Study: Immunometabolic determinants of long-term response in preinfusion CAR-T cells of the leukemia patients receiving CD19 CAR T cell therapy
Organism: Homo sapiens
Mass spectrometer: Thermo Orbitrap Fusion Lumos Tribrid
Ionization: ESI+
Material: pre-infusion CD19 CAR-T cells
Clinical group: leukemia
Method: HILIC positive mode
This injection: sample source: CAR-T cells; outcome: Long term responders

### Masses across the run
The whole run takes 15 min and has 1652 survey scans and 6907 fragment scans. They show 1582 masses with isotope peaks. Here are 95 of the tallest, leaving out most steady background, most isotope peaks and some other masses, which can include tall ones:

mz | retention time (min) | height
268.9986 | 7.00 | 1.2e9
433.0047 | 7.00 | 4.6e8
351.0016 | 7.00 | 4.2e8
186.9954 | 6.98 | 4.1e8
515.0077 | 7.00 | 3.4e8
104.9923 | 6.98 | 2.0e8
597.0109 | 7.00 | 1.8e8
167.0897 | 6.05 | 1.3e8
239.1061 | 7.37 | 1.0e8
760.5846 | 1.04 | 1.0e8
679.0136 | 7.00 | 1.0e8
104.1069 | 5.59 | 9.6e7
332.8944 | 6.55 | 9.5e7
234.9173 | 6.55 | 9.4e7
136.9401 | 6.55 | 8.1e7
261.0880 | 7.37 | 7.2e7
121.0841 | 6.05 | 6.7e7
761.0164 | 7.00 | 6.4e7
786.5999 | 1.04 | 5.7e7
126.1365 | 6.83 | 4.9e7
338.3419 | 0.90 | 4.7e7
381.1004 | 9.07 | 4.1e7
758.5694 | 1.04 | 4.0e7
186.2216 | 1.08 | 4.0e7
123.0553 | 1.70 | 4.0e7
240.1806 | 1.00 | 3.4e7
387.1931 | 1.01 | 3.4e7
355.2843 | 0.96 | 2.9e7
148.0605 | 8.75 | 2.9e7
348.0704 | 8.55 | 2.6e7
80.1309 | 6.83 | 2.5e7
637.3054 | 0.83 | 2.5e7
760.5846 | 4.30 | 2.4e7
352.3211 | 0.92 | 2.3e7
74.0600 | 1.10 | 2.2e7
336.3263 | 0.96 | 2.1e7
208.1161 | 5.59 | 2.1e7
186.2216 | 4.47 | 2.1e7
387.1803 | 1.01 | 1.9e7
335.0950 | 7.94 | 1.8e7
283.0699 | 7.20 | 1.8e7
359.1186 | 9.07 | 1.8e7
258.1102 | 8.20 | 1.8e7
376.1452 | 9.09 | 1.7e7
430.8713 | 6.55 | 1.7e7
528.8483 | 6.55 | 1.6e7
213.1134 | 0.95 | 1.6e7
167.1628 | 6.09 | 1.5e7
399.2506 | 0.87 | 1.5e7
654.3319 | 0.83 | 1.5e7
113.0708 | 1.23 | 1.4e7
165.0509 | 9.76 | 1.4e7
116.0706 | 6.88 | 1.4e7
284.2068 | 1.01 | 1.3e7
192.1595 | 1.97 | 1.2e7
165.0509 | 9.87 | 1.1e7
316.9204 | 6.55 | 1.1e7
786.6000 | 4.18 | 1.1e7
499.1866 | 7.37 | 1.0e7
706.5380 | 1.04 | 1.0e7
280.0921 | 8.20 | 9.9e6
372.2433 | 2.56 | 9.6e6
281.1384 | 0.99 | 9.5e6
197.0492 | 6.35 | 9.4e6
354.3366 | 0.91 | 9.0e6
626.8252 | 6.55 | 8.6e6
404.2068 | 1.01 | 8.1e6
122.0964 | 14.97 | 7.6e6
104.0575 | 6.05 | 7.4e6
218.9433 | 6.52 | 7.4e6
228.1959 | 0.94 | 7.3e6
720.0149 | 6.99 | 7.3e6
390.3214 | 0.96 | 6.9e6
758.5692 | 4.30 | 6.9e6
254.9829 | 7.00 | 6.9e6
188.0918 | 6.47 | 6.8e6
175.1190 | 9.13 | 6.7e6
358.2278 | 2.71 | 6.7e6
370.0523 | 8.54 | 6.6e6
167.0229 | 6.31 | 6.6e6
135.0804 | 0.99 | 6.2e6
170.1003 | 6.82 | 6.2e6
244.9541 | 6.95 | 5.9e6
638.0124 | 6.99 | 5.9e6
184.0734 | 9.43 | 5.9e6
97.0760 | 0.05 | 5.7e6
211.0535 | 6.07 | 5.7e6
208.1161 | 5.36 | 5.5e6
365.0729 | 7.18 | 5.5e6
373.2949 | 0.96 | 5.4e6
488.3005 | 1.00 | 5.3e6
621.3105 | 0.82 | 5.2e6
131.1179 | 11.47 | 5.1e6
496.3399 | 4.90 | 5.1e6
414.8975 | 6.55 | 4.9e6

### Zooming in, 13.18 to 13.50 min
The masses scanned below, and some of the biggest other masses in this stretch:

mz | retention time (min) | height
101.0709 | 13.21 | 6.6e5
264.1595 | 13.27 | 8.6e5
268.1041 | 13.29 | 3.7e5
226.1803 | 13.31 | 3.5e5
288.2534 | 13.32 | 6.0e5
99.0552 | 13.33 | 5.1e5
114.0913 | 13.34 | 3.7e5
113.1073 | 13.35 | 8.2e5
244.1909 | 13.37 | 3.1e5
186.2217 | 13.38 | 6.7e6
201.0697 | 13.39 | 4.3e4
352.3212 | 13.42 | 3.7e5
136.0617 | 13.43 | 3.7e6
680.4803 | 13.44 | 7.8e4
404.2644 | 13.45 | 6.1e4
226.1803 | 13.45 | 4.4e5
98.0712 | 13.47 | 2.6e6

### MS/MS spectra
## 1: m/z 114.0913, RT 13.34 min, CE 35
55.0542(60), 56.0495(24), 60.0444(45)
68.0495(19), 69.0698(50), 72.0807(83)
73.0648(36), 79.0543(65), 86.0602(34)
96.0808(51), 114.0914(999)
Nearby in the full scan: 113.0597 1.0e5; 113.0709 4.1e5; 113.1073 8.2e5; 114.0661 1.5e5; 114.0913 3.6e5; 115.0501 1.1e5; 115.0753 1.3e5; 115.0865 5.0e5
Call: Composition C6H12NO+; not identified further. Confidence 1.00.

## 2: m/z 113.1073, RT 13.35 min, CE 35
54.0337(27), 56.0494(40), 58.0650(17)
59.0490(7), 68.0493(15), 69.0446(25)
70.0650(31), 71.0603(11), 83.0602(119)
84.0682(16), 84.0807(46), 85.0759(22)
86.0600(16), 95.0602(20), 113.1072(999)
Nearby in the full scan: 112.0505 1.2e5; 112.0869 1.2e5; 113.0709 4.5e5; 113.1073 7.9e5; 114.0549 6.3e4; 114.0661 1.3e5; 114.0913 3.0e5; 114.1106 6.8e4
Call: Composition C6H13N2+; not identified further. Confidence 1.00. Class: Diazinanes.

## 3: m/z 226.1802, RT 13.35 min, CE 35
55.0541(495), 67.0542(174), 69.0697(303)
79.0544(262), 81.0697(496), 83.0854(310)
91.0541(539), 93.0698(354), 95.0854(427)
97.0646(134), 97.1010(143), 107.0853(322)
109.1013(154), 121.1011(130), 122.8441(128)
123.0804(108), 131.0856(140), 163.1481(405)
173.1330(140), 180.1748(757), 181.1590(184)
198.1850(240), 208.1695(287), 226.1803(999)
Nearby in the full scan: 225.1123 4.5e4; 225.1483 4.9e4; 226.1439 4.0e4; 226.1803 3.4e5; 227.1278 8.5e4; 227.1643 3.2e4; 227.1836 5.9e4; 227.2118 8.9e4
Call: Fragment formulas: 180.1748 C12H22N+, 163.1481 C12H19+, 95.0854 C7H11+, 91.0541 C7H7+, 81.0697 C6H9+, 55.0541 C4H7+. Composition C13H24NO2+; not identified further. Confidence 1.00.

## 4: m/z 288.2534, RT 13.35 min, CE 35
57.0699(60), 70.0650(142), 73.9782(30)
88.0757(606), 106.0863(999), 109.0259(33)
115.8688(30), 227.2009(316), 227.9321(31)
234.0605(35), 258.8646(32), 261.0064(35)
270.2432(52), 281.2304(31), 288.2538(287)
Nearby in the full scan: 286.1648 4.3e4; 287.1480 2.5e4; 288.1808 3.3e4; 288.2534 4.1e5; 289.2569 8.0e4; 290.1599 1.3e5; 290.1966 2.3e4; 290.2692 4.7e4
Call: [M+H]+ of Lauryl diethanolamide (C16H33NO3); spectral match. CCCCCCCCCCCC(=O)N(CCO)CCO Chain, branch and double-bond positions are not determined.

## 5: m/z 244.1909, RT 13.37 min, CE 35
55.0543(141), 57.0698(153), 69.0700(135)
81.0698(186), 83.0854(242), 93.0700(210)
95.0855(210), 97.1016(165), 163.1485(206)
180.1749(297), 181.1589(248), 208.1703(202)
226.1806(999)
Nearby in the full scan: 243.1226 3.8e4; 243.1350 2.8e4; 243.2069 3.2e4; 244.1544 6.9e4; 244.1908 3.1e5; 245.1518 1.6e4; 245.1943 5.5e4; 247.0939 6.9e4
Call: Likely formula C13H25NO3 ([M+H]+, ion C13H26NO3+). Confidence 0.96. Class: Fatty Acyls.
Candidates for C13H25NO3 [M+H]+, with the chance of each: 21% 13-amino-13-oxotridecanoic acid, NC(=O)CCCCCCCCCCCC(=O)O (in silico); 79% none of these

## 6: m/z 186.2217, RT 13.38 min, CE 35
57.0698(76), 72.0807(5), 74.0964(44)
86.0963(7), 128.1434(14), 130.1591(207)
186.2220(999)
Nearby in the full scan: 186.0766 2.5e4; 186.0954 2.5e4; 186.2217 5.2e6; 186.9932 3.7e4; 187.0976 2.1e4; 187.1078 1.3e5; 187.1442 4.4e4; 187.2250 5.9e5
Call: Peaks explained: 130.1591 C8H20N+, 57.0698 C4H9+. Tributylamine, C12H27N, [M+H]+, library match (level 2). SMILES CCCCN(CCCC)CCCC Isomers are not excluded.

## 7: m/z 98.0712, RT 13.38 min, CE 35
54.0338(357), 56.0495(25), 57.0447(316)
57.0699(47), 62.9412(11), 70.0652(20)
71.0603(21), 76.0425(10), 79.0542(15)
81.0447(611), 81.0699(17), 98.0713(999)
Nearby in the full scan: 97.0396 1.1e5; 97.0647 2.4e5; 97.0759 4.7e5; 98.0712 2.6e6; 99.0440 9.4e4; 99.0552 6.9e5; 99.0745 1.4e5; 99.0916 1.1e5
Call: Composition C4H8N3+; not identified further. Confidence 1.00.

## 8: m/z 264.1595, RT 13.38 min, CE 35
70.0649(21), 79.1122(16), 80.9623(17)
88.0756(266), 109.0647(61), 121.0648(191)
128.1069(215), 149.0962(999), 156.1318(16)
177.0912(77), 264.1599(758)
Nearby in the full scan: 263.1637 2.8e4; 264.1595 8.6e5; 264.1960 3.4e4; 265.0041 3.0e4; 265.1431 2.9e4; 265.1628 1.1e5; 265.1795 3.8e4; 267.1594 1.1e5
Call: Composition C15H22NO3+; not identified further. Confidence 1.00.

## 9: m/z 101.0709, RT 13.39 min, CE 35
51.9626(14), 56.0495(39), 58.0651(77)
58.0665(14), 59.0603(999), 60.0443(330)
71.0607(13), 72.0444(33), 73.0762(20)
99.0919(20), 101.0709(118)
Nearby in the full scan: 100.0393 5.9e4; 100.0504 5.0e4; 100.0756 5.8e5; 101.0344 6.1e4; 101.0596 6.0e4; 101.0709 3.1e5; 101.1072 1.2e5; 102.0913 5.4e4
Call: Composition C4H9N2O+; not identified further. Confidence 1.00. Class: Carboxylic acids and derivatives.

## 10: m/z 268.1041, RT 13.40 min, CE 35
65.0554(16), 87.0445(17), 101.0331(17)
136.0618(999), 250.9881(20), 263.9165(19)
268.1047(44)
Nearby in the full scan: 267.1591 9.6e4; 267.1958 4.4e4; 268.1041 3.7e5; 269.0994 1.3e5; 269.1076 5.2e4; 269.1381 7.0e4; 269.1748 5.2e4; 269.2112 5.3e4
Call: Tentative composition C10H14N5O4+. Confidence 0.85.
Candidates for C10H13N5O4 [M+H]+, with the chance of each: 13% 2-(hydroxymethyl)-5-(2-imino-1H-purin-9-yl)oxolane-3,4-diol, N=c1nc2c(c[nH]1)ncn2C1OC(CO)C(O)C1O; 7% Adenosine, Nc1ncnc2c1ncn2C1OC(CO)C(O)C1O; 5% Nc1nncc2c1ncn2C1OC(CO)C(O)C1O; 4% 2-(6-aminopurin-9-yl)-5-methoxyoxolane-3,4-diol, COC1OC(n2cnc3c(N)ncnc32)C(O)C1O; 71% none of these

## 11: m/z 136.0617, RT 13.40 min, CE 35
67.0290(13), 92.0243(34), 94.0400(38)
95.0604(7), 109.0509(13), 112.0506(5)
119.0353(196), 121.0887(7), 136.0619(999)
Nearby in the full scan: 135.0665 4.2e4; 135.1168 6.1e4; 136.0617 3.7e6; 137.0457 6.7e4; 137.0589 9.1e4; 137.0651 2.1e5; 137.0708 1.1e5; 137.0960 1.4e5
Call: Level 2: Adenine | C5H5N5 | [M+H]+ | n1cnc2[nH]cnc2c1N. (Organoheterocyclic compounds / Imidazopyrimidines)

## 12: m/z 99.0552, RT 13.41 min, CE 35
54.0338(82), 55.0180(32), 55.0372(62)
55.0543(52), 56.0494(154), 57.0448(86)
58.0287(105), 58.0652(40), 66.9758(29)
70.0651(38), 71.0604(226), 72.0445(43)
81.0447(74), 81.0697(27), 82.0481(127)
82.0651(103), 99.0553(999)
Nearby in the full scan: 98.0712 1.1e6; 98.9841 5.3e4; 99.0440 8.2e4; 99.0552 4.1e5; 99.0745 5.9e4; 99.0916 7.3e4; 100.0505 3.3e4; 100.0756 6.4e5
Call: Fragment formulas: 71.0604 C3H7N2+, 58.0287 C2H4NO+, 57.0448 C2H5N2+, 56.0494 C3H6N+. Composition C4H7N2O+; not identified further. Confidence 1.00.

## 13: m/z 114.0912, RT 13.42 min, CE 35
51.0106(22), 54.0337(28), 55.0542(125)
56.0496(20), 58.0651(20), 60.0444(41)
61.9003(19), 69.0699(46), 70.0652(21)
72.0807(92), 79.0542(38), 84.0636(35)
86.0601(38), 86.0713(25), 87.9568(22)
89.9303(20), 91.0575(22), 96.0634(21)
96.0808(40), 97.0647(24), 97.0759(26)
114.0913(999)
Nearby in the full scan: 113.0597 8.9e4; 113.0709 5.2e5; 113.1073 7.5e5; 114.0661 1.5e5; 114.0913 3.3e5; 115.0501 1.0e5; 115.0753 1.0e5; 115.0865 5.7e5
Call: Assigned product ions: 96.0808 C6H10N+, 79.0542 C6H7+, 72.0807 C4H10N+, 69.0699 C5H9+, 60.0444 C2H6NO+, 55.0542 C4H7+. Composition C6H12NO+; not identified further. Confidence 1.00.

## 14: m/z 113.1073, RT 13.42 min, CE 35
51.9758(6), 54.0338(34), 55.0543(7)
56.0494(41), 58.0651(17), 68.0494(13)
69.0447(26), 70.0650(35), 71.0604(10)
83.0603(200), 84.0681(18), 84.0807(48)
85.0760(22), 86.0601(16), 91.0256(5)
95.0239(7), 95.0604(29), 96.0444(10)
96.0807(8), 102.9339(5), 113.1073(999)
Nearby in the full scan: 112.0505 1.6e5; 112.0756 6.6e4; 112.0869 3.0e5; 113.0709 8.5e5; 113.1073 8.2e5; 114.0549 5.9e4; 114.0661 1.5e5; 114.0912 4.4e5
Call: Composition C6H13N2+; not identified further. Possibly formed in the source. Confidence 1.00.

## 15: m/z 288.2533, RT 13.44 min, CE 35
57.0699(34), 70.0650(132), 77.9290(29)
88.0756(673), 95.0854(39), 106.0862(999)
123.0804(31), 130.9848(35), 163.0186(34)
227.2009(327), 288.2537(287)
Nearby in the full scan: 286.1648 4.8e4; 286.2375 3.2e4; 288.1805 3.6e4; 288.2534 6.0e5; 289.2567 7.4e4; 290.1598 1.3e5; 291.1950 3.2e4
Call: Fragment formulas: 106.0862 C4H12NO2+, 88.0756 C4H10NO+. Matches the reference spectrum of Lauryl diethanolamide. Formula C16H33NO3, ion [M+H]+, structure CCCCCCCCCCCC(=O)N(CCO)CCO. The spectrum does not place double bonds or branches. Belongs to Fatty Acyls.

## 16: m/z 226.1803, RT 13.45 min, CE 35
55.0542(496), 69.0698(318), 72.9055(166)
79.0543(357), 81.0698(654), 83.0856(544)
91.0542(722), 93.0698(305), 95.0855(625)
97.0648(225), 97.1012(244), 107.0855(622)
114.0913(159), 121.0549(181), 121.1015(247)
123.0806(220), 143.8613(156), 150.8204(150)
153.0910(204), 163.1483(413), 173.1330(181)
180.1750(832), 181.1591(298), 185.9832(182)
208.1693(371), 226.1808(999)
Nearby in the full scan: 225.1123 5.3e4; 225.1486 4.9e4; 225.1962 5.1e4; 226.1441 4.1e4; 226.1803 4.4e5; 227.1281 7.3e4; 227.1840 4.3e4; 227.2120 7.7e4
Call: Composition C13H24NO2+; not identified further. Confidence 1.00.

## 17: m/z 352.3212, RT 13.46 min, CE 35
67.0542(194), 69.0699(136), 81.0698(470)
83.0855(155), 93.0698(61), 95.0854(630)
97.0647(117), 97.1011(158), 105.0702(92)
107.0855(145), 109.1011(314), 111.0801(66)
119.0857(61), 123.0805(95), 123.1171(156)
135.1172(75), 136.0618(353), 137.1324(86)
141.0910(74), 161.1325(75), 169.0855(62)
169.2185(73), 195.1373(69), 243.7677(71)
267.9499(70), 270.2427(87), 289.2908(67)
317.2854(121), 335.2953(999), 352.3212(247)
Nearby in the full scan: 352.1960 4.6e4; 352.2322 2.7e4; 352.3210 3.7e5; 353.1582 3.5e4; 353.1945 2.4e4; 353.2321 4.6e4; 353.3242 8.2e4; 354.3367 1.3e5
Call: Composition C22H42NO2+; not identified further. Confidence 1.00.

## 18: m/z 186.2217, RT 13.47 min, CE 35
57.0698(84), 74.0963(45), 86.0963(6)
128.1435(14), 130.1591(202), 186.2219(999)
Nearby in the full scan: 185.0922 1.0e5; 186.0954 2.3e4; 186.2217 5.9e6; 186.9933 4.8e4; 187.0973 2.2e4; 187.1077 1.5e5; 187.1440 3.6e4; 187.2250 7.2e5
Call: Losses: C4H8 (butene) to 130.1591. [M+H]+ of Tributylamine (C12H27N); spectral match. CCCCN(CCCC)CCCC

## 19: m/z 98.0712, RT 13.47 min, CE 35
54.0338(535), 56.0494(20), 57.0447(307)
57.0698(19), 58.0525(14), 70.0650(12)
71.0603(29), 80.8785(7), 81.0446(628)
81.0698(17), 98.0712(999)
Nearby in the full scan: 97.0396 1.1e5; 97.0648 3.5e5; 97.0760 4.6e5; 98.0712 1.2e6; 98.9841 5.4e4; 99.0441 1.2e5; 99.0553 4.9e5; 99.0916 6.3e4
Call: Fragments: 81.0446 C4H5N2+, 71.0603 C3H7N2+, 57.0447 C2H5N2+, 54.0338 C3H4N+. Composition C4H8N3+; not identified further. Confidence 1.00.

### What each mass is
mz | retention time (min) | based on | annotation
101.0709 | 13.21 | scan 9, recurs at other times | C4H9N2O+ (perhaps background, or a peak's tail)
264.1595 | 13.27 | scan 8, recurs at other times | C15H22NO3+ (perhaps background, or a peak's tail)
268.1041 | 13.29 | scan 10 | tentatively C10H14N5O4+
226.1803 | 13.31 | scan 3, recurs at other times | C13H24NO2+ (perhaps background, or a peak's tail)
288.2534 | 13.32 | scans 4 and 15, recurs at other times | putatively Lauryl diethanolamide or an isomer, C16H33NO3 [M+H]+, usually a lab contaminant (perhaps background, or a peak's tail)
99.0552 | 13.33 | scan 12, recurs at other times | C4H7N2O+ (perhaps background, or a peak's tail)
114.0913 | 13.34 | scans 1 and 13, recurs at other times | C6H12NO+ (perhaps background, or a peak's tail)
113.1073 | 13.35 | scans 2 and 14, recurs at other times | C6H13N2+ (perhaps background, or a peak's tail)
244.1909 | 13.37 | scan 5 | probably C13H25NO3 [M+H]+
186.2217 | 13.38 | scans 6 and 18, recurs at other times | putatively Tributylamine, C12H27N [M+H]+, usually a lab contaminant (perhaps background, or a peak's tail)
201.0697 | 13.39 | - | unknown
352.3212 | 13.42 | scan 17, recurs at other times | C22H42NO2+ (perhaps background, or a peak's tail)
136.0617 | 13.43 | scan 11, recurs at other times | putatively Adenine, C5H5N5 [M+H]+ (perhaps background, or a peak's tail)
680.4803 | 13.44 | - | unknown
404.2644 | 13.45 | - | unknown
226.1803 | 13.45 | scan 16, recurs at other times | C13H24NO2+ (perhaps background, or a peak's tail)
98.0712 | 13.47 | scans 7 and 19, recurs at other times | C4H8N3+ (perhaps background, or a peak's tail)